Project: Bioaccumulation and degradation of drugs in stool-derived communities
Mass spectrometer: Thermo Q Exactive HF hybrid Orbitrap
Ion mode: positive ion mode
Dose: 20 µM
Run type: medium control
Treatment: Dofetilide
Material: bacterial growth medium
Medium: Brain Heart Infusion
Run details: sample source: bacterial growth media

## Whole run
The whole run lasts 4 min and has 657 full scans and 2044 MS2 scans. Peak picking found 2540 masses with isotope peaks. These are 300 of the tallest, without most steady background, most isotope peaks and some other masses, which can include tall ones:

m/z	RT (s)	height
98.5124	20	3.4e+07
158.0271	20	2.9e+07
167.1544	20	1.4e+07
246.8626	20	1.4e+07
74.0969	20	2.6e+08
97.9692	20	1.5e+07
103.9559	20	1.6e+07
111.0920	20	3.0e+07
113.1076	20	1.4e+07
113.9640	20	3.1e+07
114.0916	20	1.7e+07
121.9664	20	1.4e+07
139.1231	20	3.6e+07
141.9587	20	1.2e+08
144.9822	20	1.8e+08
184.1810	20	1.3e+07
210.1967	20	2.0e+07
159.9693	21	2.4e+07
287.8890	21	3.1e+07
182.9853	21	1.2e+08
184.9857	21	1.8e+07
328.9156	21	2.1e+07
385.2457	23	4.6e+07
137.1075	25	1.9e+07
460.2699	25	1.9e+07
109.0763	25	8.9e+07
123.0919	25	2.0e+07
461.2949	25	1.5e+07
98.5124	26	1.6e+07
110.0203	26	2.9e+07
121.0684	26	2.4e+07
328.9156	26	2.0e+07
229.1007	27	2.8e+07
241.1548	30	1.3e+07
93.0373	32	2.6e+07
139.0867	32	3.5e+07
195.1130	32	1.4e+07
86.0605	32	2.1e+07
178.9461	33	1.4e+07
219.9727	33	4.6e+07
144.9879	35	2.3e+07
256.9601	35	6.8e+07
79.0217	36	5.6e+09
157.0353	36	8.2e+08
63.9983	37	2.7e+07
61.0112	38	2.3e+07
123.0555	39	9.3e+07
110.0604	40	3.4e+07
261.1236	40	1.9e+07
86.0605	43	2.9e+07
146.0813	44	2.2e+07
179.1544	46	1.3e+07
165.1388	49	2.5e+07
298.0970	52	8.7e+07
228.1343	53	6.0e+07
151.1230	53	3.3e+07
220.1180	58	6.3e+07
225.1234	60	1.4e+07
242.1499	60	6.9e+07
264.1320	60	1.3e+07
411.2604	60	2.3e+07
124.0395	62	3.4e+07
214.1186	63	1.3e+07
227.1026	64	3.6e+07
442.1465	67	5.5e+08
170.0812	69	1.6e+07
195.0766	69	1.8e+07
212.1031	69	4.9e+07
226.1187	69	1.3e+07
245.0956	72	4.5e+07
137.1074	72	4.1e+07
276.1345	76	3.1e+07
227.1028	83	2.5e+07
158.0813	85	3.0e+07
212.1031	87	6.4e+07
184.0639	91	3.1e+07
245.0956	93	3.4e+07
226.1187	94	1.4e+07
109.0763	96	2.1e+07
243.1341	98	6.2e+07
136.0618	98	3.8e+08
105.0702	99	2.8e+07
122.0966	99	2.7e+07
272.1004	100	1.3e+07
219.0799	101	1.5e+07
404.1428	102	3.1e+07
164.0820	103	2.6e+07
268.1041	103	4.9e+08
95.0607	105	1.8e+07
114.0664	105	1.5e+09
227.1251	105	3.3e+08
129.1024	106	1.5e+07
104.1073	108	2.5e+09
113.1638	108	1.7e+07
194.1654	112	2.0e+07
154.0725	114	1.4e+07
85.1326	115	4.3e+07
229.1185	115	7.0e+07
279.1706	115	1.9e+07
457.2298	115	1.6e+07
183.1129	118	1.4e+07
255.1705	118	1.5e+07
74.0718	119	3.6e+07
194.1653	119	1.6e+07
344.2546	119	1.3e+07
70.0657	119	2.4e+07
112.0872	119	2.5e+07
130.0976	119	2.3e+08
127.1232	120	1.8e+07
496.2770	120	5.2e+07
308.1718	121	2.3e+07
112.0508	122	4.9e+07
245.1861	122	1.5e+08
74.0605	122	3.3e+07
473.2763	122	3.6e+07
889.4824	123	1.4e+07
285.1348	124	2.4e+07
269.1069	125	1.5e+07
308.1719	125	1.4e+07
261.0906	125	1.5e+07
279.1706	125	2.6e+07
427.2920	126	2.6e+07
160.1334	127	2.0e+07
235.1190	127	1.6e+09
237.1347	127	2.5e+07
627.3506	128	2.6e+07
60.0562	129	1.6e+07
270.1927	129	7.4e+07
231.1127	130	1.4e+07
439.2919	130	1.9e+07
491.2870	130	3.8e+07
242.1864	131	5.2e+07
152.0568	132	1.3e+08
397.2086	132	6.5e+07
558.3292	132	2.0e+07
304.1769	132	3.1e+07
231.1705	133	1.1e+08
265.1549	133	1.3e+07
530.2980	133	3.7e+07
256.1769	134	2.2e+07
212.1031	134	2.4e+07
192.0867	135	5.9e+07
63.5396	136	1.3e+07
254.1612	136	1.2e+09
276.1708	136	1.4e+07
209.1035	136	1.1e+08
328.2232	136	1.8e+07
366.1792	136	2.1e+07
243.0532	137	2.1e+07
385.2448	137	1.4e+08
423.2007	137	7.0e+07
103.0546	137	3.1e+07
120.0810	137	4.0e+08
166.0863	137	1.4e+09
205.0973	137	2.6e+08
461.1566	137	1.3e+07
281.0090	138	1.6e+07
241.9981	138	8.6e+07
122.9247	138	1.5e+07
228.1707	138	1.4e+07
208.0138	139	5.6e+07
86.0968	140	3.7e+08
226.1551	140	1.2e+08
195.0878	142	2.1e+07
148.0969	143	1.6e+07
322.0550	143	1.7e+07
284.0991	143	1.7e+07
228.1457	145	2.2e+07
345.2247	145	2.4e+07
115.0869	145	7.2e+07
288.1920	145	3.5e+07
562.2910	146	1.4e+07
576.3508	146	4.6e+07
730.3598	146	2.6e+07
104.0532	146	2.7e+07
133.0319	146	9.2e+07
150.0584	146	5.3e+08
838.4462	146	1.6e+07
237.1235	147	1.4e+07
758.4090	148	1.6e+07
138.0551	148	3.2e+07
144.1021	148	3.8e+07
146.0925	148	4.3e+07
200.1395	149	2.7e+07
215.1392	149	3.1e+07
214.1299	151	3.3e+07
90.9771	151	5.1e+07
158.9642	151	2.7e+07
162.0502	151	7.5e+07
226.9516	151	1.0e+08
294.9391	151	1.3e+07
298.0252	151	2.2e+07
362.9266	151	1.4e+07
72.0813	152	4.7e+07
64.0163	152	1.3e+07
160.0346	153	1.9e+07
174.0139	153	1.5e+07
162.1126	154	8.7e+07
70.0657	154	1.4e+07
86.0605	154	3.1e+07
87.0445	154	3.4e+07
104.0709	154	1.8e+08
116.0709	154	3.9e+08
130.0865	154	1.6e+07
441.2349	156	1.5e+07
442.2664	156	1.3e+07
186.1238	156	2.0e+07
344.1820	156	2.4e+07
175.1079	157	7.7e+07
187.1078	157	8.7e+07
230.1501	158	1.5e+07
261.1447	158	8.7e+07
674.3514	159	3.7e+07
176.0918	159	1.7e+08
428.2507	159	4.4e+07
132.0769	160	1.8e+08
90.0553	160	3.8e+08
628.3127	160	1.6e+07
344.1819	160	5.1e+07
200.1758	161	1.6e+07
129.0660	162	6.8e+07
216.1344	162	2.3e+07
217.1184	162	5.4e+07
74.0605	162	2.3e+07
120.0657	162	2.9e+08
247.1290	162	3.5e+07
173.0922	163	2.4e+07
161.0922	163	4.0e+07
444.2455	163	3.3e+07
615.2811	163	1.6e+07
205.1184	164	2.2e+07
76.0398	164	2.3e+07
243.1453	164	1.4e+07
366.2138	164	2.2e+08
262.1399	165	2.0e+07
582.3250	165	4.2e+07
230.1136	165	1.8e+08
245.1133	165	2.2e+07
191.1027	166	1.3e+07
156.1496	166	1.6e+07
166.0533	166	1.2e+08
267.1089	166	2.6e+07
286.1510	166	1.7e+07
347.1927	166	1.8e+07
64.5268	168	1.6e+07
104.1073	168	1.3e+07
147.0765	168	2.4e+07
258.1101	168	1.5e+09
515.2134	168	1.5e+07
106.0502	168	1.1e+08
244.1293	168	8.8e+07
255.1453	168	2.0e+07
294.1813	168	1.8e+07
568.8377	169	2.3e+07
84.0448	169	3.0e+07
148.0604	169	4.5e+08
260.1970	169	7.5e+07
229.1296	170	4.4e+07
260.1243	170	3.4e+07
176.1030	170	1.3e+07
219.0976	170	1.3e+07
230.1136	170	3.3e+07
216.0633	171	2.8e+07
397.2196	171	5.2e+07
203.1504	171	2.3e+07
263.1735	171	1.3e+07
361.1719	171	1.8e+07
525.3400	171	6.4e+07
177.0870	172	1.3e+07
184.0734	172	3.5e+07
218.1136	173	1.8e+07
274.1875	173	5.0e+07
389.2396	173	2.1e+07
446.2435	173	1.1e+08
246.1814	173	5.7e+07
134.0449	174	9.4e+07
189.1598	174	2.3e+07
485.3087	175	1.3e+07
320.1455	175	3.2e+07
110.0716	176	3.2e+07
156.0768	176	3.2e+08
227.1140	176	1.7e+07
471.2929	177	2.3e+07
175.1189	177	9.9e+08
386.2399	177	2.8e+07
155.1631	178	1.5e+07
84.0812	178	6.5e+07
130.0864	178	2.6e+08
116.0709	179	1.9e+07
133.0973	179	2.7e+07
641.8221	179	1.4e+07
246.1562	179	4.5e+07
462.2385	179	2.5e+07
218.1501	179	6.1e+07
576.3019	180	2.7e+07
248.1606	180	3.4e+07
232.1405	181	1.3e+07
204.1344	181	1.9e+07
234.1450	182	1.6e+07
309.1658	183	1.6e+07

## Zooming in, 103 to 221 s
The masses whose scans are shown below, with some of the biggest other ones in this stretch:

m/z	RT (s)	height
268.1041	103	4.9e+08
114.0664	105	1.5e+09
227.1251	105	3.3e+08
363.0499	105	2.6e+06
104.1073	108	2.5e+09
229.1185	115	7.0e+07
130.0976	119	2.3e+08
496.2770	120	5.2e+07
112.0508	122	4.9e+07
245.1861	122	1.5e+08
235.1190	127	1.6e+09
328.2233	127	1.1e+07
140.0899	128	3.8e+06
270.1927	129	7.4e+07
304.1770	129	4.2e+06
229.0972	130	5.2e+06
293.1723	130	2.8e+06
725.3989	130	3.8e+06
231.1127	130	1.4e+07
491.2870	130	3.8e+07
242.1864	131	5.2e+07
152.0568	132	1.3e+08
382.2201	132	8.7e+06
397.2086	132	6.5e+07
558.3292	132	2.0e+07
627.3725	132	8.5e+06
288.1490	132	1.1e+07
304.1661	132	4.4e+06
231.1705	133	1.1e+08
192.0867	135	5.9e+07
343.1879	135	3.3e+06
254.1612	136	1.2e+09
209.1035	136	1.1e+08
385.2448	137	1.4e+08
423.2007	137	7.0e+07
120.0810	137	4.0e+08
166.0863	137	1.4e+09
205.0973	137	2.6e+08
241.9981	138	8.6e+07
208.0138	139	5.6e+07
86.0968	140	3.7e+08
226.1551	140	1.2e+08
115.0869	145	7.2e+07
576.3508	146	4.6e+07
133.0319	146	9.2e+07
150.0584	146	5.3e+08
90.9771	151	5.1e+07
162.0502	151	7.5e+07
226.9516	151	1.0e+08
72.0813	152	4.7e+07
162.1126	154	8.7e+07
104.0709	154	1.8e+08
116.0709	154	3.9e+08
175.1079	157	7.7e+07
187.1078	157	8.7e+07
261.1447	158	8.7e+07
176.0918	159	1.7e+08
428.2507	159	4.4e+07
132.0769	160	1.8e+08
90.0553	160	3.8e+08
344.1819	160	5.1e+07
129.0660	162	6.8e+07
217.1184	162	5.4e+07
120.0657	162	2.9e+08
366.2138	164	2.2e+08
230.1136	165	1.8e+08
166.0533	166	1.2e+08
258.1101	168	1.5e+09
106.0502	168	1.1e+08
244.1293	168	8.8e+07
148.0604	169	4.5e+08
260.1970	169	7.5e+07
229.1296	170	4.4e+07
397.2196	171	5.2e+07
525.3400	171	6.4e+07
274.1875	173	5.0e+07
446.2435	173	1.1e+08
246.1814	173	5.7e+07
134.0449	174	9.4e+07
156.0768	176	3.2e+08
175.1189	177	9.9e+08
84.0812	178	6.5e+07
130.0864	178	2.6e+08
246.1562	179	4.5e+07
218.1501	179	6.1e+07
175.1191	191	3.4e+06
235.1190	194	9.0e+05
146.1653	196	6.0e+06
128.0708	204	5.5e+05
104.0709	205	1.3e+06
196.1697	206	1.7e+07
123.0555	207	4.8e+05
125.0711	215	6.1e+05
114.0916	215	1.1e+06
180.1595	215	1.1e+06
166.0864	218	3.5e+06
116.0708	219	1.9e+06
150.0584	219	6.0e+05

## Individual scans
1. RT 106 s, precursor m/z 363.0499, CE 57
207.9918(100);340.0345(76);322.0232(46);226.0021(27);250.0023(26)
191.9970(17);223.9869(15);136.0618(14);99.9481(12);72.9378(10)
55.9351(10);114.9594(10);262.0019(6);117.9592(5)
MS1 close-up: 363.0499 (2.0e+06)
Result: Probably not a sample metabolite as such: iron adduct ion, FeC10H24O8Cl+.

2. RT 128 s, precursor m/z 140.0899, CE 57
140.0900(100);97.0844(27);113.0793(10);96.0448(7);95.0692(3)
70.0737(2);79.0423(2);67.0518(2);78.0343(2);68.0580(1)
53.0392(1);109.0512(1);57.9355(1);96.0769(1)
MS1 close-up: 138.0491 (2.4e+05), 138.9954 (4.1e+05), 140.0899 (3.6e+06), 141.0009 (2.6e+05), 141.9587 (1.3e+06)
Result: Tentative composition C7H11N2O+. The selected precursor is its M+1 isotope peak.

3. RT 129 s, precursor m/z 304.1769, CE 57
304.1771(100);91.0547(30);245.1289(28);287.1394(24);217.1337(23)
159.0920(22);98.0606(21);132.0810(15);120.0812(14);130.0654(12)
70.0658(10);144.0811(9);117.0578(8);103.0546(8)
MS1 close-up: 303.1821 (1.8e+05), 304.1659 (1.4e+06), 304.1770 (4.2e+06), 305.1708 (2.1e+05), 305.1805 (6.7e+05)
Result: [M+H]+ of C15H21N5O2; a weak lead is N=C(N)NCCCC1NC(=O)C(Cc2ccccc2)NC1=O or something close to it. A better scan would help confirm this.
Assigned peaks:
- 70.0658: C4H8N+
- 91.0547: C7H7+
- 98.0606: C5H8NO+
- 103.0546: C8H7+
- 117.0578: C8H7N+•
- 120.0812: C8H10N+ (C7H12N4O2 lost)
- 130.0654: C9H8N+ (C6H14N4O2 lost)
- 132.0810: C9H10N+ (C6H12N4O2 lost)
- 144.0811: C10H10N+ (C5H12N4O2 lost)
- 159.0920: C10H11N2+ (C5H11N3O2 lost)
- 217.1337: C13H17N2O+ (C2H5N3O lost)
- 245.1289: C14H17N2O2+ (CH5N3 lost)
- 304.1771: C15H22N5O2+ (precursor)

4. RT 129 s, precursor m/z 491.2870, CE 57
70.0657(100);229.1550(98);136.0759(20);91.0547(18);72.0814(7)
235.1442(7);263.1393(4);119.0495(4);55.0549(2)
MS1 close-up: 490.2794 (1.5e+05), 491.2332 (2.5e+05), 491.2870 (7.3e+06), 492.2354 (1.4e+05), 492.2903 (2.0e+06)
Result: Tentative composition C25H39N4O6+.
Assigned peaks:
- 70.0657: C4H8N+
- 72.0814: C4H10N+
- 91.0547: C7H7+
- 136.0759: C8H10NO+
- 229.1550: C11H21N2O3+
- 235.1442: C13H19N2O2+

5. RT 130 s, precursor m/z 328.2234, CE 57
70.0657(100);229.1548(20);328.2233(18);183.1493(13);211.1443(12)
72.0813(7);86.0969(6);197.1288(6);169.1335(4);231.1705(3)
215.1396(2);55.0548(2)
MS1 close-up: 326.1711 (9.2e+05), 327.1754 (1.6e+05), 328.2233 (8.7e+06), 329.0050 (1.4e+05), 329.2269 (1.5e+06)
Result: [M+H]+ of C16H29N3O4; a weak lead is Diprotin B, CC(C)CC(NC(=O)C1CCCN1C(=O)C(N)C(C)C)C(=O)O or something close to it.
Candidates for C16H29N3O4 [M+H]+, with the chance of each:
- Diprotin B, CC(C)CC(NC(=O)C1CCCN1C(=O)C(N)C(C)C)C(=O)O, p=30%
- CCC(C)C(NC(=O)C1CCCN1C(=O)C(N)C(C)C)C(=O)O, p=11%
- other, p=59%
Assigned peaks:
- 70.0657: C4H8N+
- 72.0813: C4H10N+
- 86.0969: C5H12N+
- 169.1335: C9H17N2O+ (C7H13NO3 lost)
- 183.1493: C10H19N2O+ (C6H11NO3 lost)
- 197.1288: C10H17N2O2+ (C6H13NO2 lost)
- 211.1443: C11H19N2O2+ (C5H11NO2 lost)
- 229.1548: C11H21N2O3+ (C5H9NO lost)
- 328.2233: C16H30N3O4+ (precursor)

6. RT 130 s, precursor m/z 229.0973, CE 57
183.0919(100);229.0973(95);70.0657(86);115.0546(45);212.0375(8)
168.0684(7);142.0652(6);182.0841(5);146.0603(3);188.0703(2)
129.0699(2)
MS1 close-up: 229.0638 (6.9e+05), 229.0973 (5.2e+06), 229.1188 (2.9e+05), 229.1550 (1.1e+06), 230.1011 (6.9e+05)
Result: Ion C13H13N2O2+, likely [M+H]+ of C13H12N2O2; structure open.
Candidates for C13H12N2O2 [M+H]+, with the chance of each:
- CC1=NC(C(=O)O)Cc2c1[nH]c1ccccc21, p=31%
- other, p=69%
Assigned peaks:
- 70.0657: C4H8N+ (C9H5NO2 lost)
- 115.0546: C9H7+ (C4H6N2O2 lost)
- 142.0652: C10H8N+ (C3H5NO2 lost)
- 183.0919: C12H11N2+ (CH2O2 lost)
- 229.0973: C13H13N2O2+ (precursor)

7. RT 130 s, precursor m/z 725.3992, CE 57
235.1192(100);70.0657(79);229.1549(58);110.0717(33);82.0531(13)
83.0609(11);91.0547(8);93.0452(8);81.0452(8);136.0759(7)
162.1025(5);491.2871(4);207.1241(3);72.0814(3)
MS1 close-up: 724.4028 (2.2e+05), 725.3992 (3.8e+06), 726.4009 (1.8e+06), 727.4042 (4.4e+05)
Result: Ion C36H53N8O8+, likely [M+H]+ of C36H52N8O8; structure open.
Assigned peaks:
- 70.0657: C4H8N+
- 81.0452: C4H5N2+
- 83.0609: C4H7N2+
- 91.0547: C7H7+
- 93.0452: C5H5N2+
- 110.0717: C5H8N3+
- 136.0759: C8H10NO+
- 162.1025: C9H12N3+
- 229.1549: C11H21N2O3+

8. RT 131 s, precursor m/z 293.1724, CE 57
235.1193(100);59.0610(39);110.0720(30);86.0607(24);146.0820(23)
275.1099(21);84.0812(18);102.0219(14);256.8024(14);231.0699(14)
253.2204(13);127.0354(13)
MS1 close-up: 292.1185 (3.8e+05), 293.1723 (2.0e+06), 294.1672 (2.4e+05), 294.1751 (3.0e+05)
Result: Fragments with one fitting formula: 146.0820 C6H12NO3+, 110.0720 C5H8N3+, 86.0607 C4H8NO+, 84.0812 C5H10N+, 59.0610 C2H7N2+. Possible markers: 110.0720 (histidine immonium), 84.0812 (lysine or pipecolate immonium). Tentative formulas, best first: C13H21N6O2+, score 0.18. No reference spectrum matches.

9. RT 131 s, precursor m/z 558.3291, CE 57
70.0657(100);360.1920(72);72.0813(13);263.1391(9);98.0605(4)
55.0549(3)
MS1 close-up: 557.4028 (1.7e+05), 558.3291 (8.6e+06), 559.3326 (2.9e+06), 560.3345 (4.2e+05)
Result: Likely CC(C)C(N)C(=O)NC(C(=O)N1CCCC1C(=O)N1CCCC1C(=O)NC(Cc1ccccc1)C(=O)O)C(C)C or a close isomer (C29H43N5O6, [M+H]+). Likely class: Polypeptides.
Assigned peaks:
- 70.0657: C4H8N+
- 72.0813: C4H10N+
- 98.0605: C5H8NO+
- 263.1391: C14H19N2O3+
- 360.1920: C19H26N3O4+ (C10H18N2O2 lost)

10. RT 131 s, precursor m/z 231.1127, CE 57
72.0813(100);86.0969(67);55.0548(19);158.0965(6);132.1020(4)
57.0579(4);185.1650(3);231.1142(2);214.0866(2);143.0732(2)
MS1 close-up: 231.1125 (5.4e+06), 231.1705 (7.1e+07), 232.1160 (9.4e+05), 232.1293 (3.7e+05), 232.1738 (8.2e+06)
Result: Likely Tetrahydroharman-3-carboxylic acid, CC1NC(C(=O)O)Cc2c1[nH]c1ccccc21 (C13H14N2O2, [M+H]+). The spectrum may be mixed.
Candidates for C13H14N2O2 [M+H]+, with the chance of each:
- Tetrahydroharman-3-carboxylic acid, CC1NC(C(=O)O)Cc2c1[nH]c1ccccc21, p=81%
- other, p=19%
Assigned peaks:
- 55.0548: C4H7+ (C9H8N2O2 lost)
- 72.0813: C4H10N+ (C9H5NO2 lost)
- 158.0965: C11H12N+ (C2H3NO2 lost)
- 231.1142: C13H15N2O2+ (precursor)

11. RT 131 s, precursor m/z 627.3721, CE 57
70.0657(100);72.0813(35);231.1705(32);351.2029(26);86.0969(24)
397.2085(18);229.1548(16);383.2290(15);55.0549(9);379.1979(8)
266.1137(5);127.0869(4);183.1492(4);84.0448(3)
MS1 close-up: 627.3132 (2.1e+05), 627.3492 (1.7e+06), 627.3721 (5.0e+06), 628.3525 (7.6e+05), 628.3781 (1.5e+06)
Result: Tentative composition C29H51N6O9+. The call may need more than this one scan.
Candidates for C29H50N6O9 [M+H]+, with the chance of each:
- CCC(C)C(NC(=O)C1CCCN1C(=O)C(N)C(C)C)C(=O)NC(C(=O)N1CCCC1C(=O)NC(C(=O)O)C(C)O)C(C)O, p=21%
- CC(C)CC(NC(=O)C1CCCN1C(=O)C(N)C(C)C)C(=O)NC(C(=O)N1CCCC1C(=O)NC(C(=O)O)C(C)O)C(C)O (in silico), p=3%
- other, p=76%
Assigned peaks:
- 55.0549: C4H7+
- 70.0657: C4H8N+
- 72.0813: C4H10N+
- 86.0969: C5H12N+
- 229.1548: C11H21N2O3+
- 231.1705: C11H23N2O3+
- 266.1137: C12H16N3O4+
- 397.2085: C18H29N4O6+

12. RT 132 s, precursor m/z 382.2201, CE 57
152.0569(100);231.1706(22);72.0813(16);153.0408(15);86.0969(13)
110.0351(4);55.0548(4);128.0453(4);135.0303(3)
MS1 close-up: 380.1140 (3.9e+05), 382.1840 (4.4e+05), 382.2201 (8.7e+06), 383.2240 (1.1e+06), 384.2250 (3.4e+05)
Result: Fragments with one fitting formula: 86.0969 C5H12N+, 72.0813 C4H10N+. Formula: undetermined. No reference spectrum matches.

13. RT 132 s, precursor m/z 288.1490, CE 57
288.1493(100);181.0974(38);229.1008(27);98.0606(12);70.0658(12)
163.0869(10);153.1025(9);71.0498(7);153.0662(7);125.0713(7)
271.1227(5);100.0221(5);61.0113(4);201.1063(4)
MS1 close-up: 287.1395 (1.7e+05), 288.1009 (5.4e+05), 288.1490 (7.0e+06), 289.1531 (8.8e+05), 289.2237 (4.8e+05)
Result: Ion C11H22N5O2S+, likely [M+H]+ of C11H21N5O2S; structure open.
Candidates for C11H21N5O2S [M+H]+, with the chance of each:
- CSCCC1NC(=O)C(CCCNC(=N)N)NC1=O (in silico), p=18%
- other, p=82%
Assigned peaks:
- 61.0113: C2H5S+
- 70.0658: C4H8N+
- 71.0498: C4H7O+
- 98.0606: C5H8NO+ (C6H14N4OS lost)
- 100.0221: C4H6NS+ (C7H16N4O2 lost)
- 125.0713: C6H9N2O+ (C5H13N3OS lost)
- 153.0662: C7H9N2O2+ (C4H13N3S lost)
- 153.1025: C8H13N2O+ (C3H9N3OS lost)
- 163.0869: C9H11N2O+
- 181.0974: C9H13N2O2+ (C2H9N3S lost)
- 201.1063: C9H17N2OS+ (C2H5N3O lost)
- 229.1008: C10H17N2O2S+ (CH5N3 lost)
- 271.1227: C11H19N4O2S+ (NH3 lost)
- 288.1493: C11H22N5O2S+ (precursor)

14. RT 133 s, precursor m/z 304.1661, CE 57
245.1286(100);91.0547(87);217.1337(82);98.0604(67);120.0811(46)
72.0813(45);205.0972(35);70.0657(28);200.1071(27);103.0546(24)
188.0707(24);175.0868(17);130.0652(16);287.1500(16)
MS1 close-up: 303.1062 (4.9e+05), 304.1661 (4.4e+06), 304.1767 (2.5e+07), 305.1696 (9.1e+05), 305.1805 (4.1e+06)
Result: Tentative composition C16H22N3O3+. This ion alone may not settle the call. The spectrum may be mixed.
Assigned peaks:
- 70.0657: C4H8N+
- 72.0813: C4H10N+
- 91.0547: C7H7+
- 98.0604: C5H8NO+
- 103.0546: C8H7+
- 120.0811: C8H10N+ (C8H12N2O3 lost)
- 130.0652: C9H8N+ (C7H14N2O3 lost)
- 175.0868: C10H11N2O+ (C6H11NO2 lost)
- 188.0707: C11H10NO2+ (C5H12N2O lost)
- 200.1071: C13H14NO+ (C3H8N2O2 lost)
- 205.0972: C11H13N2O2+ (C5H9NO lost)
- 217.1337: C13H17N2O+ (C3H5NO2 lost)
- 245.1286: C14H17N2O2+ (C2H5NO lost)

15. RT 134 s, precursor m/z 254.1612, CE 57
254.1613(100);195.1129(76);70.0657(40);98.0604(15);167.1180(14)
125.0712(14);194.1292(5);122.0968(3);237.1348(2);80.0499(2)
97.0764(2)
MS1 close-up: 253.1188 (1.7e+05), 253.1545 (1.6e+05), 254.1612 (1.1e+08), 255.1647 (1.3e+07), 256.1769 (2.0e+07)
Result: [M+H]+ of C11H19N5O2; a weak lead is Verpacamide A, NC(N)=NCCCC1NC(=O)C2CCCN2C1=O or something close to it. Likely class: Carboxylic acids and derivatives.
Assigned peaks:
- 70.0657: C4H8N+ (C7H12N4O2 lost)
- 98.0604: C5H8NO+ (C6H12N4O lost)
- 125.0712: C6H9N2O+ (C5H11N3O lost)
- 167.1180: C9H15N2O+ (C2H5N3O lost)
- 194.1292: C10H16N3O+ (CH4N2O lost)
- 195.1129: C10H15N2O2+ (CH5N3 lost)
- 254.1613: C11H20N5O2+ (precursor)

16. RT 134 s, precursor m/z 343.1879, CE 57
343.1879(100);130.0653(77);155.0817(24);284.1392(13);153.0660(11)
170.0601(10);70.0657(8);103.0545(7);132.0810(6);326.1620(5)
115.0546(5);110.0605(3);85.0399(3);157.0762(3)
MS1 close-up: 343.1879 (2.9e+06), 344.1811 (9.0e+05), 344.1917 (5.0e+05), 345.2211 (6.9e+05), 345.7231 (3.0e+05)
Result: [M+H]+ of C17H22N6O2; a weak lead is NC(N)=NCCCC1NC(=O)C(Cc2c[nH]c3ccccc23)NC1=O or something close to it. Likely class: Indoles and derivatives.
Assigned peaks:
- 70.0657: C4H8N+
- 85.0399: C3H5N2O+
- 103.0545: C8H7+
- 110.0605: C6H8NO+
- 115.0546: C9H7+
- 130.0653: C9H8N+
- 132.0810: C9H10N+
- 153.0660: C7H9N2O2+ (C10H14N4 lost)
- 155.0817: C7H11N2O2+ (C10H12N4 lost)
- 170.0601: C11H8NO+ (C6H15N5O lost)
- 326.1620: C17H20N5O2+ (NH3 lost)
- 343.1879: C17H23N6O2+ (precursor)

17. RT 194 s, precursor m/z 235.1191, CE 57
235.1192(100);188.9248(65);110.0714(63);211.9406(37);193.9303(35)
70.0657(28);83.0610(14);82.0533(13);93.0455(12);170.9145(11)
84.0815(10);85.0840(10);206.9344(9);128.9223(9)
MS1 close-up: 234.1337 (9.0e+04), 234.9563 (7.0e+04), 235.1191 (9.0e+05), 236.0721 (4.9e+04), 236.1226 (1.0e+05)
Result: Ion formula C11H15N4O2+; adduct and structure open.

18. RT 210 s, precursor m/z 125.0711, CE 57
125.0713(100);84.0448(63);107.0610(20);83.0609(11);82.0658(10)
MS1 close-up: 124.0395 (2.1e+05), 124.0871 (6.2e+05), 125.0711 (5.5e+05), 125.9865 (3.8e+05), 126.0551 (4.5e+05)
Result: Ion formula C6H9N2O+; adduct and structure open.
Assigned peaks:
- 82.0658: C5H8N+ (HNCO lost)
- 83.0609: C4H7N2+ (C2H2O lost)
- 84.0448: C4H6NO+ (C2H3N lost)
- 107.0610: C6H7N2+ (H2O lost)
- 125.0713: C6H9N2O+ (precursor)

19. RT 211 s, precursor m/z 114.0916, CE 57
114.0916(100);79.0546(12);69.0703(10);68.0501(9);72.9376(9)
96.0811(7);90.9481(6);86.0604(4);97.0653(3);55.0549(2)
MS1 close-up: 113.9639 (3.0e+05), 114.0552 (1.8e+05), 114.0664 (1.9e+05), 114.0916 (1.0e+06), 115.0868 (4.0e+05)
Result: Ion formula C6H12NO+; adduct and structure open.
Assigned peaks:
- 55.0549: C4H7+ (C2H5NO lost)
- 68.0501: C4H6N+ (C2H6O lost)
- 69.0703: C5H9+ (CH3NO lost)
- 79.0546: C6H7+ (H2O + NH3 lost)
- 86.0604: C4H8NO+ (C2H4 lost)
- 96.0811: C6H10N+ (H2O lost)
- 97.0653: C6H9O+ (NH3 lost)
- 114.0916: C6H12NO+ (precursor)

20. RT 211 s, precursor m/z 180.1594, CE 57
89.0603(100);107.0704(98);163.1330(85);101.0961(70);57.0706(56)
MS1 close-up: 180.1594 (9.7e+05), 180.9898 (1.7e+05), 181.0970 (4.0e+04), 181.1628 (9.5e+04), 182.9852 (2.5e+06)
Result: Ion formula C8H22NO3+; adduct and structure open.
Assigned peaks:
- 57.0706: C4H9+
- 89.0603: C4H9O2+
- 101.0961: C6H13O+
- 107.0704: C4H11O3+ (C4H11N lost)
- 163.1330: C8H19O3+ (NH3 lost)

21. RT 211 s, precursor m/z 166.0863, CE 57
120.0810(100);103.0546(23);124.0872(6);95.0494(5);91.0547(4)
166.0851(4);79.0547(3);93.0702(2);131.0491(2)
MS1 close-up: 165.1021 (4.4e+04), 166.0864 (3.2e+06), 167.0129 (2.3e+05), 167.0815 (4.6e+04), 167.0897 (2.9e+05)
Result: Putatively Phenylalanine (C9H11NO2, [M+H]+): NC(Cc1ccccc1)C(=O)O.
Assigned peaks:
- 79.0547: C6H7+ (C3H5NO2 lost)
- 91.0547: C7H7+ (C2H5NO2 lost)
- 93.0702: C7H9+ (C2H3NO2 lost)
- 95.0494: C6H7O+ (C3H5NO lost)
- 103.0546: C8H7+ (CH5NO2 lost)
- 120.0810: C8H10N+ (CH2O2 lost)
- 166.0851: C9H12NO2+ (precursor)

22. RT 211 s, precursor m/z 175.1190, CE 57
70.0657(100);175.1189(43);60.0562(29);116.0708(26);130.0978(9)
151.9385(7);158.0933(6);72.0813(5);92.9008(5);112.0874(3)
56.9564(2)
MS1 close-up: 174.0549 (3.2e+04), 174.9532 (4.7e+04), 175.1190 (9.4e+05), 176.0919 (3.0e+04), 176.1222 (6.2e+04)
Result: Putatively Arginine (C6H14N4O2, [M+H]+): C(CCNC(=N)N)C(N)C(=O)O.
Assigned peaks:
- 70.0657: C4H8N+ (C2H7N3O2 lost)
- 72.0813: C4H10N+ (C2H5N3O2 lost)
- 112.0874: C5H10N3+ (CH5NO2 lost)
- 116.0708: C5H10NO2+ (*CCCC(N)C(=O)O)
- 130.0978: C5H12N3O+ (CH3NO lost)
- 158.0933: C6H12N3O2+ (NH3 lost)
- 175.1189: C6H15N4O2+ (precursor)

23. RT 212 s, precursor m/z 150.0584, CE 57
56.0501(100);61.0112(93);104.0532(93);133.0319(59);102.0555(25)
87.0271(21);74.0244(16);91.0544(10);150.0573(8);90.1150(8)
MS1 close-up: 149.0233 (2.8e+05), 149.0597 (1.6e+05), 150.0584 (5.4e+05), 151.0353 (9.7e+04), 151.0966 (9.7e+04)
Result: C5H11NO2S, seen as [M+H]+. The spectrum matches Methionine, CSCCC(N)C(=O)O (MSI level 2). Belongs to Organic acids and derivatives > Carboxylic acids and derivatives.
Assigned peaks:
- 56.0501: C3H6N+ (C2H6O2S lost)
- 61.0112: C2H5S+ (C3H7NO2 lost)
- 74.0244: C2H4NO2+ (C3H8S lost)
- 87.0271: C4H7S+ (CH5NO2 lost)
- 102.0555: C4H8NO2+ (CH4S lost)
- 104.0532: C4H10NS+ (CH2O2 lost)
- 133.0319: C5H9O2S+ (NH3 lost)
- 150.0573: C5H12NO2S+ (precursor)

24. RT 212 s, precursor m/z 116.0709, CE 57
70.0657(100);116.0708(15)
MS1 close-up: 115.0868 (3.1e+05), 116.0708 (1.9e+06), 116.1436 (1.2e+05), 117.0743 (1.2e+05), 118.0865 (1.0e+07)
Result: Ion formula C5H10NO2+; adduct and structure open. Likely class: Carboxylic acids and derivatives. May be an in-source fragment.
Assigned peaks:
- 70.0657: C4H8N+ (CH2O2 lost)
- 116.0708: C5H10NO2+ (precursor)

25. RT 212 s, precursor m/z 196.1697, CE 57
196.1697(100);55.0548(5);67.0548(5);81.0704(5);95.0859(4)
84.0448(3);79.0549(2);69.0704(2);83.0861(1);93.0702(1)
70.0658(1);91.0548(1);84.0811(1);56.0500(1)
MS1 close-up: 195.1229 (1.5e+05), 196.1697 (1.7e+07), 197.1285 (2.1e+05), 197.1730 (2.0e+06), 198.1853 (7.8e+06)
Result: Ion C12H22NO+, likely [M+H]+ of C12H21NO; structure open.
Candidates for C12H21NO [M+H]+, with the chance of each:
- 5-[(E)-oct-1-enyl]pyrrolidin-2-one, CCCCCCC=CC1CCC(=O)N1, p=16%
- other, p=84%
Assigned peaks:
- 55.0548: C4H7+ (C8H15NO lost)
- 56.0500: C3H6N+ (C9H16O lost)
- 67.0548: C5H7+ (C7H15NO lost)
- 69.0704: C5H9+ (C7H13NO lost)
- 70.0658: C4H8N+ (C8H14O lost)
- 79.0549: C6H7+ (C6H15NO lost)
- 81.0704: C6H9+ (C6H13NO lost)
- 83.0861: C6H11+ (C6H11NO lost)
- 84.0448: C4H6NO+ (C8H16 lost)
- 84.0811: C5H10N+ (C7H12O lost)
- 91.0548: C7H7+
- 93.0702: C7H9+ (C5H13NO lost)
- 95.0859: C7H11+ (C5H11NO lost)
- 196.1697: C12H22NO+ (precursor)

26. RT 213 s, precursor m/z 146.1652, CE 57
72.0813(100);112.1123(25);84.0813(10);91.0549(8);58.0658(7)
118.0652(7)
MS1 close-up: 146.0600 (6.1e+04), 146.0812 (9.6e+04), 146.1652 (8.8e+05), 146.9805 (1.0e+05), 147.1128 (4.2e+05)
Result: [M+H]+ of C7H19N3: spermidine, NCCCCNCCCN. Likely class: Organonitrogen compounds.
Candidates for C7H19N3 [M+H]+, with the chance of each:
- spermidine, NCCCCNCCCN, p=93%
- other, p=7%
Assigned peaks:
- 58.0658: C3H8N+ (C4H12N2 lost)
- 72.0813: C4H10N+ (*CCCCN)

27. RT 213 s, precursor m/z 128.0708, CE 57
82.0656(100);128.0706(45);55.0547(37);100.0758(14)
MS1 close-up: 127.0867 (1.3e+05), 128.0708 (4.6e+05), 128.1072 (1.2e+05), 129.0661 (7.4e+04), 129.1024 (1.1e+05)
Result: Ion formula C6H10NO2+; adduct and structure open.
Candidates, with the chance of each:
- O=C(O)C1=NCCCC1 as [M+H]+, p=31%
- Isoguvacine, O=C(O)C1=CCNCC1 as [M+H]+, p=7%
- O=C(O)C1CCC(O)CN1 as [M+H-H2O]+, p=4%
- 4-Methylene-proline, C=C1CNC(C(=O)O)C1 as [M+H]+, p=4%
- other, p=54%
Assigned peaks:
- 55.0547: C4H7+ (C2H3NO2 lost)
- 82.0656: C5H8N+ (CH2O2 lost)
- 100.0758: C5H10NO+ (CO lost)
- 128.0706: C6H10NO2+ (precursor)

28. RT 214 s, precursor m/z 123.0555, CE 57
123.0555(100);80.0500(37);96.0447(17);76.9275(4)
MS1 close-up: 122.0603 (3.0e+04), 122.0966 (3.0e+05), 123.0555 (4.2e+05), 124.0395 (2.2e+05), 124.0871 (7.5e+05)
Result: Ion C6H7N2O+, likely [M+H]+ of C6H6N2O; structure open.
Candidates for C6H6N2O [M+H]+, with the chance of each:
- Nicotinamide, NC(=O)c1cccnc1, p=48%
- Isonicotinamide, NC(=O)c1ccncc1, p=21%
- other, p=31%
Assigned peaks:
- 80.0500: C5H6N+ (HNCO lost)
- 96.0447: C5H6NO+ (HCN lost)
- 123.0555: C6H7N2O+ (precursor)

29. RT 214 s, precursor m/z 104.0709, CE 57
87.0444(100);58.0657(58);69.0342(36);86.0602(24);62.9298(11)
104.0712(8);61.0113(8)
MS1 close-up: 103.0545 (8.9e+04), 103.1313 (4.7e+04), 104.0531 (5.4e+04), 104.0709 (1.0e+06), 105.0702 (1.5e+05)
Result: Ion C4H10NO2+, likely [M+H]+ of C4H9NO2; structure open.
Candidates for C4H9NO2 [M+H]+, with the chance of each:
- gamma-Aminobutyric acid, NCCCC(=O)O, p=43%
- other, p=57%
Assigned peaks:
- 58.0657: C3H8N+ (CH2O2 lost)
- 69.0342: C4H5O+ (H2O + NH3 lost)
- 86.0602: C4H8NO+ (H2O lost)
- 87.0444: C4H7O2+ (NH3 lost)
- 104.0712: C4H10NO2+ (precursor)

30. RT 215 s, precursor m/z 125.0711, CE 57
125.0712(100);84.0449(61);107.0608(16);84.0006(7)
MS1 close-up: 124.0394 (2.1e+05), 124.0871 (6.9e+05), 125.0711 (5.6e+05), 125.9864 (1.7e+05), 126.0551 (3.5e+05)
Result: Ion formula C6H9N2O+; adduct and structure open.
Assigned peaks:
- 84.0449: C4H6NO+ (C2H3N lost)
- 107.0608: C6H7N2+ (H2O lost)
- 125.0712: C6H9N2O+ (precursor)

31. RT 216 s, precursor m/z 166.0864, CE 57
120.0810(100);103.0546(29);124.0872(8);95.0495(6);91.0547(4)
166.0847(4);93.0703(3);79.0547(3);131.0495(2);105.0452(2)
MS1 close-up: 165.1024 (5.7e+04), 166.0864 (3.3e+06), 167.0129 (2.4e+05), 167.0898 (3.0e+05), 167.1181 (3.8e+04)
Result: Putatively Phenylalanine (C9H11NO2, [M+H]+): NC(Cc1ccccc1)C(=O)O.
Assigned peaks:
- 79.0547: C6H7+ (*c1ccccc1)
- 91.0547: C7H7+ benzyl/tropylium
- 93.0703: C7H9+ (*Cc1ccccc1)
- 95.0495: C6H7O+ (C3H5NO lost)
- 103.0546: C8H7+ (CH5NO2 lost)
- 120.0810: C8H10N+ phenylalanine immonium

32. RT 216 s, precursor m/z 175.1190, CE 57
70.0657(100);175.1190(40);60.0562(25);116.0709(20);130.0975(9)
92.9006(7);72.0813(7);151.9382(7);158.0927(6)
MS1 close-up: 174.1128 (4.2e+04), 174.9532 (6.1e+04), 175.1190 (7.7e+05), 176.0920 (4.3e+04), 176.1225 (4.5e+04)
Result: Arginine, C6H14N4O2, [M+H]+, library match (level 2). SMILES N=C(N)NCCCC(N)C(=O)O.
Assigned peaks:
- 70.0657: C4H8N+ (C2H7N3O2 lost)
- 72.0813: C4H10N+ (C2H5N3O2 lost)
- 116.0709: C5H10NO2+ (*CCCC(N)C(=O)O)
- 130.0975: C5H12N3O+ (CH3NO lost)
- 158.0927: C6H12N3O2+ (NH3 lost)
- 175.1190: C6H15N4O2+ (precursor)

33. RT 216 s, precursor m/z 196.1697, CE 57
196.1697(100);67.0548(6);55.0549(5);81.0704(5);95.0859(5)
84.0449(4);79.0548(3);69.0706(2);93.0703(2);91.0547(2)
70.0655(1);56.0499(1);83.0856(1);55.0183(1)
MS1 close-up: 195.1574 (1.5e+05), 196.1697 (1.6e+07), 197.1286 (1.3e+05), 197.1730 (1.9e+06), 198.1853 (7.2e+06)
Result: Ion formula C12H22NO+; adduct and structure open.
Assigned peaks:
- 55.0183: C3H3O+ (C9H19N lost)
- 55.0549: C4H7+ (C8H15NO lost)
- 56.0499: C3H6N+ (C9H16O lost)
- 67.0548: C5H7+ (C7H15NO lost)
- 69.0706: C5H9+ (C7H13NO lost)
- 70.0655: C4H8N+ (C8H14O lost)
- 79.0548: C6H7+ (C6H15NO lost)
- 81.0704: C6H9+ (C6H13NO lost)
- 83.0856: C6H11+ (C6H11NO lost)
- 84.0449: C4H6NO+ (C8H16 lost)
- 91.0547: C7H7+
- 93.0703: C7H9+ (C5H13NO lost)
- 95.0859: C7H11+ (C5H11NO lost)
- 196.1697: C12H22NO+ (precursor)

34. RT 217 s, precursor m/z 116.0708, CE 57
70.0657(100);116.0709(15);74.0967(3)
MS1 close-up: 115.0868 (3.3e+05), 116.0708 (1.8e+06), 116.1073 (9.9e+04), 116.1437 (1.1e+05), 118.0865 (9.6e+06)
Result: Ion formula C5H10NO2+; adduct and structure open. Likely class: Carboxylic acids and derivatives. May be an in-source fragment.
Assigned peaks:
- 70.0657: C4H8N+ (CH2O2 lost)
- 116.0709: C5H10NO2+ (precursor)

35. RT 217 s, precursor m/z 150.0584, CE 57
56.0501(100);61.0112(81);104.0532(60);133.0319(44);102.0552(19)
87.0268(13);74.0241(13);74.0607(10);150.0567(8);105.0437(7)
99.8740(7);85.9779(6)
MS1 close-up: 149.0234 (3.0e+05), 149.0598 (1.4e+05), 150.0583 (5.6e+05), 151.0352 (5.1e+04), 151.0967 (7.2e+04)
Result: Level 2: Methionine | C5H11NO2S | [M+H]+ | CSCCC(N)C(=O)O. Class: Organic acids and derivatives > Carboxylic acids and derivatives.
Assigned peaks:
- 56.0501: C3H6N+ (C2H6O2S lost)
- 61.0112: C2H5S+ (C3H7NO2 lost)
- 74.0241: C2H4NO2+ (C3H8S lost)
- 74.0607: C3H8NO+ (C2H4OS lost)
- 87.0268: C4H7S+ (CH5NO2 lost)
- 102.0552: C4H8NO2+ (CH4S lost)
- 104.0532: C4H10NS+ (CH2O2 lost)
- 133.0319: C5H9O2S+ (NH3 lost)

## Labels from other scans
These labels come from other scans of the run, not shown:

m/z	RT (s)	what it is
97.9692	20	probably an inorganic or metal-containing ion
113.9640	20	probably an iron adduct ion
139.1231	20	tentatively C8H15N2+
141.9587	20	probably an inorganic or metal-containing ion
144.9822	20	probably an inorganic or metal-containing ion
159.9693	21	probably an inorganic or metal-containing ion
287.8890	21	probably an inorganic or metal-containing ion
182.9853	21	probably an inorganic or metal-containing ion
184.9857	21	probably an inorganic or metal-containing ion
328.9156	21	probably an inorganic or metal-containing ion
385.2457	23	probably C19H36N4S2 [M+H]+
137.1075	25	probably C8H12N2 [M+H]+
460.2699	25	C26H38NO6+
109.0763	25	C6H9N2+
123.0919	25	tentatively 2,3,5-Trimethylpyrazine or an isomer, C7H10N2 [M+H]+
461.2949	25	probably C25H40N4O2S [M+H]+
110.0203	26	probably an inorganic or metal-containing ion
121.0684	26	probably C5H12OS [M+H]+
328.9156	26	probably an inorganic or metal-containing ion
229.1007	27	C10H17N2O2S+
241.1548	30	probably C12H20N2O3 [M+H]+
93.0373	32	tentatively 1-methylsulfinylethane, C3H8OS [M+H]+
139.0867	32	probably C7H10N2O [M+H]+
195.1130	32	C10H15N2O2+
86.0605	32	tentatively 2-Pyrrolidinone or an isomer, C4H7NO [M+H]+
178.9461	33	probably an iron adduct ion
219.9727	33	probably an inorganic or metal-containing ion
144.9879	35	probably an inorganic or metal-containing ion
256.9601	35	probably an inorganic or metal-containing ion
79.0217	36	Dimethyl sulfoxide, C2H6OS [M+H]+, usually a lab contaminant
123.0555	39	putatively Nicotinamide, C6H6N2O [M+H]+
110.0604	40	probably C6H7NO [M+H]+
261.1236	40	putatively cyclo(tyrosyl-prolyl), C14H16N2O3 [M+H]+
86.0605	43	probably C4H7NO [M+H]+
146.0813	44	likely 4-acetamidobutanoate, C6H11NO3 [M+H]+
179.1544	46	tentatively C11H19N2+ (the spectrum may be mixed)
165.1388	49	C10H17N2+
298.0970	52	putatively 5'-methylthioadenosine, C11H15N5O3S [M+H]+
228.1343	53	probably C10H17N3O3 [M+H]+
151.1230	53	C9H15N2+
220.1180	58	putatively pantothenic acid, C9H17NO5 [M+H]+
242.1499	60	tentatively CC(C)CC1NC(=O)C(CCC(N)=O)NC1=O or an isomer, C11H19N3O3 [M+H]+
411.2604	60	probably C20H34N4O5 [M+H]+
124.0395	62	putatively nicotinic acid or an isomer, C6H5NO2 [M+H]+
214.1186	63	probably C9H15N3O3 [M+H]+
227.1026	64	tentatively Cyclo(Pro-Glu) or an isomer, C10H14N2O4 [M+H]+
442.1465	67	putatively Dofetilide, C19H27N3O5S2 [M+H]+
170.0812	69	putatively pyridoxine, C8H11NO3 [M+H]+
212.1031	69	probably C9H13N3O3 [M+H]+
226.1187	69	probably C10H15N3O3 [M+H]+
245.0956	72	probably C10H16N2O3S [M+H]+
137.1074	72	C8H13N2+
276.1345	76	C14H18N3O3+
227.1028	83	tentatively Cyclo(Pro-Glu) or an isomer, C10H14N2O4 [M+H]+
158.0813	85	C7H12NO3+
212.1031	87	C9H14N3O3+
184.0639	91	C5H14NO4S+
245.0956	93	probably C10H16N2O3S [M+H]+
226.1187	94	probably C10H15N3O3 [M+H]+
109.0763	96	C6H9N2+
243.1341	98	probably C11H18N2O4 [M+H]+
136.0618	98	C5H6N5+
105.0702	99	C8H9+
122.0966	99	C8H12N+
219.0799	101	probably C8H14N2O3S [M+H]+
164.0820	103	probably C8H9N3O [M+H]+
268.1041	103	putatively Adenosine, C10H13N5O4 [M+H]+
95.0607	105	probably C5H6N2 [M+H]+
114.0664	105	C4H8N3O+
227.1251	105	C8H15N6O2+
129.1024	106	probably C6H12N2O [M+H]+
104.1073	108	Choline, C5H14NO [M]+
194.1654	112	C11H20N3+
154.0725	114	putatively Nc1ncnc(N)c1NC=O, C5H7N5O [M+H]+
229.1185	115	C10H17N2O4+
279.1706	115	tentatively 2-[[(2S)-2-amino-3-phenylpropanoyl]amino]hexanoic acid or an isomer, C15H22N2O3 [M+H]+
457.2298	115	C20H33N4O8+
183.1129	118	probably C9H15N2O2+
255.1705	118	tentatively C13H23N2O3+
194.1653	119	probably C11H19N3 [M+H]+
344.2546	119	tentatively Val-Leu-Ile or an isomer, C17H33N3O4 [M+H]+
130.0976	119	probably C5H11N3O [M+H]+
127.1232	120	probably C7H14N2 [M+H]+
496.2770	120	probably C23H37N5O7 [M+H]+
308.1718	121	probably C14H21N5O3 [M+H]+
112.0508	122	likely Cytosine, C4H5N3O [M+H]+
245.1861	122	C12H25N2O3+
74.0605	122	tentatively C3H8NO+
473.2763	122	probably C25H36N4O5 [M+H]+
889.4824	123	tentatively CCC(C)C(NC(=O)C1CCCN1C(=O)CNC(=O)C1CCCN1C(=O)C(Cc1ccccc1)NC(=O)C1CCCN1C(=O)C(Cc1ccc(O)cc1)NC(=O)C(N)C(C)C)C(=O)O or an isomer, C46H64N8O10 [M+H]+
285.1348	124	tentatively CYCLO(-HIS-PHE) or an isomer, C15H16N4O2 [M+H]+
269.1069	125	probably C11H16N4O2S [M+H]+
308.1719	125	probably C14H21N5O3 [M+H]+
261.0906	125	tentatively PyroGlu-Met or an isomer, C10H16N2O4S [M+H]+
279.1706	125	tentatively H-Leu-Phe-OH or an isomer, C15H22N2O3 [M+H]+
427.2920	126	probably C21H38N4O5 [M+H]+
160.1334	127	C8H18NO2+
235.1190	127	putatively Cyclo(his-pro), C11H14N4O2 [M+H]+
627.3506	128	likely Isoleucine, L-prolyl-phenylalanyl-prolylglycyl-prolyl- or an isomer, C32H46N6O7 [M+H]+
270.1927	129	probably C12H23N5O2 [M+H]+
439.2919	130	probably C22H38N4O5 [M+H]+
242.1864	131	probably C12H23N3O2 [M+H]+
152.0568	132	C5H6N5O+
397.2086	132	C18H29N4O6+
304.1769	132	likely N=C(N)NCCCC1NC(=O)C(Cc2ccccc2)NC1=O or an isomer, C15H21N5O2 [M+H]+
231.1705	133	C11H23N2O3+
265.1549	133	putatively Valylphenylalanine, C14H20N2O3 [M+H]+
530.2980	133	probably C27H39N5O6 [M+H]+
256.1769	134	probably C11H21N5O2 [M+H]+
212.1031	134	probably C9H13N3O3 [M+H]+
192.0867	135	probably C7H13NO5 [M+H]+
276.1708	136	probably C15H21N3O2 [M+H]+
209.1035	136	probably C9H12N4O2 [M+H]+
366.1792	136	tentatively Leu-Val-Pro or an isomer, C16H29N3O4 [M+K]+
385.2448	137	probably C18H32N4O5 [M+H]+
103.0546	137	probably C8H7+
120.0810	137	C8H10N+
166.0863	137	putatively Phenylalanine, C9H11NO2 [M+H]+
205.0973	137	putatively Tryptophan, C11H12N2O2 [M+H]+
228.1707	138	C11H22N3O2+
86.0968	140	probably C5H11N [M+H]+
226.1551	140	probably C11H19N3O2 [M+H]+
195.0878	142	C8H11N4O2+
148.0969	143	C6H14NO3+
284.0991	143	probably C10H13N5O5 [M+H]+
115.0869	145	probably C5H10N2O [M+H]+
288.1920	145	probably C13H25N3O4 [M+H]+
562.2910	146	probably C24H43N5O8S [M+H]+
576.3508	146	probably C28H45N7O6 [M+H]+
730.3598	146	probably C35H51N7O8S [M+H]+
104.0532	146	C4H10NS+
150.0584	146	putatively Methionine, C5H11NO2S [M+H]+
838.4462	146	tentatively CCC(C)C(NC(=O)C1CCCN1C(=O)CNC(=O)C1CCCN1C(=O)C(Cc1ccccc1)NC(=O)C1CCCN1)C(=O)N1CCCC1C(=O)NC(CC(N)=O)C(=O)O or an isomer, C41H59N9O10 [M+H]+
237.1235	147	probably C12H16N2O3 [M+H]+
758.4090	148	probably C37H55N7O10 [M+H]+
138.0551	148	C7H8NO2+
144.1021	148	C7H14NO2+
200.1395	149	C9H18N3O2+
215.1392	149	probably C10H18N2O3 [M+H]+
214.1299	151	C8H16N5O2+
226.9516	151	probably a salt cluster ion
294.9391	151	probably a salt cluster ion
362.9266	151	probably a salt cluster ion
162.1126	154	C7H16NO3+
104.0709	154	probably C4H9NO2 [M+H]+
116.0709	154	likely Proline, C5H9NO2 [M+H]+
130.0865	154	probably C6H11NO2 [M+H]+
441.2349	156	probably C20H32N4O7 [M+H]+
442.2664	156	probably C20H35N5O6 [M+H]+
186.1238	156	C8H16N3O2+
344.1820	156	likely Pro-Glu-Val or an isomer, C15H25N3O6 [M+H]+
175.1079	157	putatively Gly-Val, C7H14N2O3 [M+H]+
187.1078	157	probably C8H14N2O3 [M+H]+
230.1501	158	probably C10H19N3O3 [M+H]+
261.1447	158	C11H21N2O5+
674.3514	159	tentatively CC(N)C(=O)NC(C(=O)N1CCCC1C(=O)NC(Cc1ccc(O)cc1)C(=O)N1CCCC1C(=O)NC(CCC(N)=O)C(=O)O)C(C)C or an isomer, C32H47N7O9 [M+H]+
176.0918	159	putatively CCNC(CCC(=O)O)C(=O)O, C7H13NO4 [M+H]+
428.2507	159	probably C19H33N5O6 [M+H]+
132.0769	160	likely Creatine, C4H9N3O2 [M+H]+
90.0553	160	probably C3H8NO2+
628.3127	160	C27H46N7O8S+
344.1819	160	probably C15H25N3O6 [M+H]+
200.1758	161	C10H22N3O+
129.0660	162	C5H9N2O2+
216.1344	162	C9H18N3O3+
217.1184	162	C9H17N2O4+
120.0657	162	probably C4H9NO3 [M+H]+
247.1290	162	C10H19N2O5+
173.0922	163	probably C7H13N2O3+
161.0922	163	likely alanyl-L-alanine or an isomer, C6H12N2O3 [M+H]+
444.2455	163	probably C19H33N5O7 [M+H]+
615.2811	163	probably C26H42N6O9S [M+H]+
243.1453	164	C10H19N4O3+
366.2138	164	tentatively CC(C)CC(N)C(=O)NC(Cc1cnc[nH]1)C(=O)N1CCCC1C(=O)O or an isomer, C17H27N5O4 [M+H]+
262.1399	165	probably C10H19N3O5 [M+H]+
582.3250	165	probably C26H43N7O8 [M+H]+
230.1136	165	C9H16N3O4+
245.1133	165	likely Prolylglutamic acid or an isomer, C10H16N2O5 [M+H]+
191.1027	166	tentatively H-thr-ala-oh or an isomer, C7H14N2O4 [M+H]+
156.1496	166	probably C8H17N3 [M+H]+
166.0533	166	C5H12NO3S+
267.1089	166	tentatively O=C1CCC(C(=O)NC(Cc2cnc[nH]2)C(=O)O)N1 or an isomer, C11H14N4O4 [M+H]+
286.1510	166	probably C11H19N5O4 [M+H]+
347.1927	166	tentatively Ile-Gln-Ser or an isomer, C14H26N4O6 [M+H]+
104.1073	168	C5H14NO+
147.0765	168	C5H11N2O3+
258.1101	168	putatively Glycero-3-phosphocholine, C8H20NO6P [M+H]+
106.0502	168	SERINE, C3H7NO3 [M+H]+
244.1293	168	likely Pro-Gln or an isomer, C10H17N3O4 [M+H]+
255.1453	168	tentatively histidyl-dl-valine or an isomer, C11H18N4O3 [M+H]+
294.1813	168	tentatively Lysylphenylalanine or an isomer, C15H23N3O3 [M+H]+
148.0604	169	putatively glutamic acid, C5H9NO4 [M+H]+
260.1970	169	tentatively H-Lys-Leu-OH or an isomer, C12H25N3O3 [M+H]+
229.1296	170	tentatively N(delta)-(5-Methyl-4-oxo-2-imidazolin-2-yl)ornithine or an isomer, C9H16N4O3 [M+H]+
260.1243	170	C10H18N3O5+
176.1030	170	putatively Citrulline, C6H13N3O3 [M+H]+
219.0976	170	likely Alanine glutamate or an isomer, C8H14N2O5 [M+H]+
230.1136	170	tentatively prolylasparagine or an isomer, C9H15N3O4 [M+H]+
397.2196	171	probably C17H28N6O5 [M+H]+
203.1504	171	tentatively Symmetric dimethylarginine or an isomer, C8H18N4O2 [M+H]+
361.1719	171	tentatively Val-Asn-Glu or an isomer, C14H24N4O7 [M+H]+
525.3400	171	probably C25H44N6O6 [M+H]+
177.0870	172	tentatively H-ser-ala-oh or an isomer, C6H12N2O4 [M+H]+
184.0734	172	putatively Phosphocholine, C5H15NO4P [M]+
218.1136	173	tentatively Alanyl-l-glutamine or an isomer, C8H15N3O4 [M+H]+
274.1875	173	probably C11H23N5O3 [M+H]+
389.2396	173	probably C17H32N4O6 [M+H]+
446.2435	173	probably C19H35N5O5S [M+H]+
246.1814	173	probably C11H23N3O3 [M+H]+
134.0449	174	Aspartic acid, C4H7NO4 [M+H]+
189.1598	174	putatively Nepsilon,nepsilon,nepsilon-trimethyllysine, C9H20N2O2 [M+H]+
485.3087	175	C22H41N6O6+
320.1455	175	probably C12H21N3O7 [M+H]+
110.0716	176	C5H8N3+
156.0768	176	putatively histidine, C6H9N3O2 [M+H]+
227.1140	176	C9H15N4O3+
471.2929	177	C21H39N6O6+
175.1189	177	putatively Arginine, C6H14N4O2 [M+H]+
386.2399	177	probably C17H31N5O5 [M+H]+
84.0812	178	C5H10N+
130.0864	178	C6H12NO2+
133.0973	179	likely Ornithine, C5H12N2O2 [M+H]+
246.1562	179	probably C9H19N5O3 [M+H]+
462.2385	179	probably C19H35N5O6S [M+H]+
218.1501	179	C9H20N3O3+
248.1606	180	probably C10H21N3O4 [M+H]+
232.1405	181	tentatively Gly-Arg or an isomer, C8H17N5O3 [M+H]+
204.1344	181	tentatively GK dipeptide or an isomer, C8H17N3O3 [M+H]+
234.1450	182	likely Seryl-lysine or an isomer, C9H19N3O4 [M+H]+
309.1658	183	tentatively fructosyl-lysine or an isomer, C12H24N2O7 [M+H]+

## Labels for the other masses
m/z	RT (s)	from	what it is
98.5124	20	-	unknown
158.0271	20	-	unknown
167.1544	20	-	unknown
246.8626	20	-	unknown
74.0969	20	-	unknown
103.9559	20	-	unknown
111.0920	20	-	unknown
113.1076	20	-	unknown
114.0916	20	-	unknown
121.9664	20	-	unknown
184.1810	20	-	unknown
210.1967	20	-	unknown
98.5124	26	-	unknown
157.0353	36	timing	probably [2M+H]+ of the molecule that gives 79.0217 (Dimethyl sulfoxide), usually a lab contaminant
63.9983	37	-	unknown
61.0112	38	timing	probably [M+H-H2O]+ of the molecule that gives 79.0217 (Dimethyl sulfoxide), usually a lab contaminant
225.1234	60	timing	probably [M+H-NH3]+ of the molecule that gives 242.1499 (tentatively CC(C)CC1NC(=O)C(CCC(N)=O)NC1=O or an isomer)
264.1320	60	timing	probably [M+Na]+ of the molecule that gives 242.1499 (tentatively CC(C)CC1NC(=O)C(CCC(N)=O)NC1=O or an isomer)
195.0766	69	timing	probably [M+H-NH3]+ of the molecule that gives 212.1031 (C9H13N3O3)
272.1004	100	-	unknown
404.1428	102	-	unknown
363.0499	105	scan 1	probably an iron adduct ion
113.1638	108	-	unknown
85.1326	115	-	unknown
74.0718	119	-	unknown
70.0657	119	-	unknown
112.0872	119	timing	probably [M+H-H2O]+ of the molecule that gives 130.0976 (C5H11N3O)
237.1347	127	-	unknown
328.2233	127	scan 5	tentatively Diprotin B or an isomer, C16H29N3O4 [M+H]+
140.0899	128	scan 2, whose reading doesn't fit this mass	unknown
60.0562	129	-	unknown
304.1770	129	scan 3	tentatively N=C(N)NCCCC1NC(=O)C(Cc2ccccc2)NC1=O or an isomer, C15H21N5O2 [M+H]+
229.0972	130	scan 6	probably C13H12N2O2 [M+H]+
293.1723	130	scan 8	unknown
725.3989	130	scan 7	probably C36H52N8O8 [M+H]+
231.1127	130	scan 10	likely Tetrahydroharman-3-carboxylic acid, C13H14N2O2 [M+H]+ (the spectrum may be mixed)
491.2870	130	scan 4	tentatively C25H39N4O6+
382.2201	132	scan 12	unknown
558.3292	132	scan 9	likely CC(C)C(N)C(=O)NC(C(=O)N1CCCC1C(=O)N1CCCC1C(=O)NC(Cc1ccccc1)C(=O)O)C(C)C or an isomer, C29H43N5O6 [M+H]+
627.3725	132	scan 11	tentatively C29H51N6O9+
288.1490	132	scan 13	probably C11H21N5O2S [M+H]+
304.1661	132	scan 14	tentatively C16H22N3O3+ (the spectrum may be mixed)
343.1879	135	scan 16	tentatively NC(N)=NCCCC1NC(=O)C(Cc2c[nH]c3ccccc23)NC1=O or an isomer, C17H22N6O2 [M+H]+
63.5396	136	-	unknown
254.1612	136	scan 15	tentatively Verpacamide A or an isomer, C11H19N5O2 [M+H]+
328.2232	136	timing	probably [M+H]+ of the molecule that gives 366.1792 (tentatively Leu-Val-Pro or an isomer)
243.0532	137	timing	probably [M+K]+ of the molecule that gives 205.0973 (putatively Tryptophan)
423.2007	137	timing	probably [M+K]+ of the molecule that gives 385.2448 (C18H32N4O5)
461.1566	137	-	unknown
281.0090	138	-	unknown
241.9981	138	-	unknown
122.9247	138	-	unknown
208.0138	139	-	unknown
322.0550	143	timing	probably [M+K]+ of the molecule that gives 284.0991 (C10H13N5O5)
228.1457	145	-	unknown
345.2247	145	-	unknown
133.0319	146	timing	probably [M+H-NH3]+ of the molecule that gives 150.0584 (putatively Methionine)
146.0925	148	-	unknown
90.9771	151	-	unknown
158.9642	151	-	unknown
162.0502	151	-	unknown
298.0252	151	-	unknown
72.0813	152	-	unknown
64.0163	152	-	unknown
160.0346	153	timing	probably [M+2Na-H]+ of the molecule that gives 116.0709 (likely Proline)
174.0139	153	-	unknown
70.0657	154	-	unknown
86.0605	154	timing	probably [M+H-H2O]+ of the molecule that gives 104.0709 (C4H9NO2)
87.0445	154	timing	probably [M+H-NH3]+ of the molecule that gives 104.0709 (C4H9NO2)
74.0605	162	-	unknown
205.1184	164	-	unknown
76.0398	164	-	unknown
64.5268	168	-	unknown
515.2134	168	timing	probably [2M+H]+ of the molecule that gives 258.1101 (putatively Glycero-3-phosphocholine)
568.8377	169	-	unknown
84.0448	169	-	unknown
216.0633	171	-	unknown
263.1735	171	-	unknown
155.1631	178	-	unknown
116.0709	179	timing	probably [M+H-NH3]+ of the molecule that gives 133.0973 (likely Ornithine)
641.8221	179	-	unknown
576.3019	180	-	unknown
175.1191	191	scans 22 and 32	putatively Arginine, C6H14N4O2 [M+H]+
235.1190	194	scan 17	probably C11H15N4O2+
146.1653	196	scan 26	spermidine, C7H19N3 [M+H]+
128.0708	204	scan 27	C6H10NO2+
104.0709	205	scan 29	probably C4H9NO2 [M+H]+
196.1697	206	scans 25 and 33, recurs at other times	probably C12H21NO [M+H]+ (perhaps background, or a peak's tail)
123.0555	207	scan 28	probably C6H6N2O [M+H]+
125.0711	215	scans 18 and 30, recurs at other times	C6H9N2O+ (perhaps background, or a peak's tail)
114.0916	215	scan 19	C6H12NO+
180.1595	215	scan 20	C8H22NO3+
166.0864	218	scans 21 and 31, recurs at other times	putatively Phenylalanine, C9H11NO2 [M+H]+ (perhaps background, or a peak's tail)
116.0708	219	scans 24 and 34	C5H10NO2+
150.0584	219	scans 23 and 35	putatively Methionine, C5H11NO2S [M+H]+

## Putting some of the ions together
- At 36 s, 3 masses probably come from one molecule, Dimethyl sulfoxide (C2H6OS), usually a lab contaminant: 79.0217 [M+H]+, 61.0112 [M+H-H2O]+ and 157.0353 [2M+H]+.
- At 60 s, 3 masses probably come from one molecule, tentatively CC(C)CC1NC(=O)C(CCC(N)=O)NC1=O or an isomer (C11H19N3O3): 242.1499 [M+H]+, 264.1320 [M+Na]+ and 225.1234 [M+H-NH3]+.
- At 69 s, 2 masses probably come from one molecule, C9H13N3O3: 212.1031 [M+H]+ and 195.0766 [M+H-NH3]+.
- At 119 s, 2 masses probably come from one molecule, C5H11N3O: 130.0976 [M+H]+ and 112.0872 [M+H-H2O]+.
- At 136 s, 2 masses probably come from one molecule, tentatively Leu-Val-Pro or an isomer (C16H29N3O4): 366.1792 [M+K]+ and 328.2232 [M+H]+.
- At 137 s, 2 masses probably come from one molecule, C18H32N4O5: 385.2448 [M+H]+ and 423.2007 [M+K]+.
- At 137 s, 2 masses probably come from one molecule, putatively Tryptophan (C11H12N2O2): 205.0973 [M+H]+ and 243.0532 [M+K]+.
- At 143 s, 2 masses probably come from one molecule, C10H13N5O5: 284.0991 [M+H]+ and 322.0550 [M+K]+.
- At 146 s, 2 masses probably come from one molecule, putatively Methionine (C5H11NO2S): 150.0584 [M+H]+ and 133.0319 [M+H-NH3]+.
- At 154 s, 2 masses probably come from one molecule, likely Proline (C5H9NO2): 116.0709 [M+H]+ and 160.0346 [M+2Na-H]+.
- At 154 s, 3 masses probably come from one molecule, C4H9NO2: 104.0709 [M+H]+, 86.0605 [M+H-H2O]+ and 87.0445 [M+H-NH3]+.
- At 168 s, 2 masses probably come from one molecule, putatively Glycero-3-phosphocholine (C8H20NO6P): 258.1101 [M+H]+ and 515.2134 [2M+H]+.
- At 179 s, 2 masses probably come from one molecule, likely Ornithine (C5H12N2O2): 133.0973 [M+H]+ and 116.0709 [M+H-NH3]+.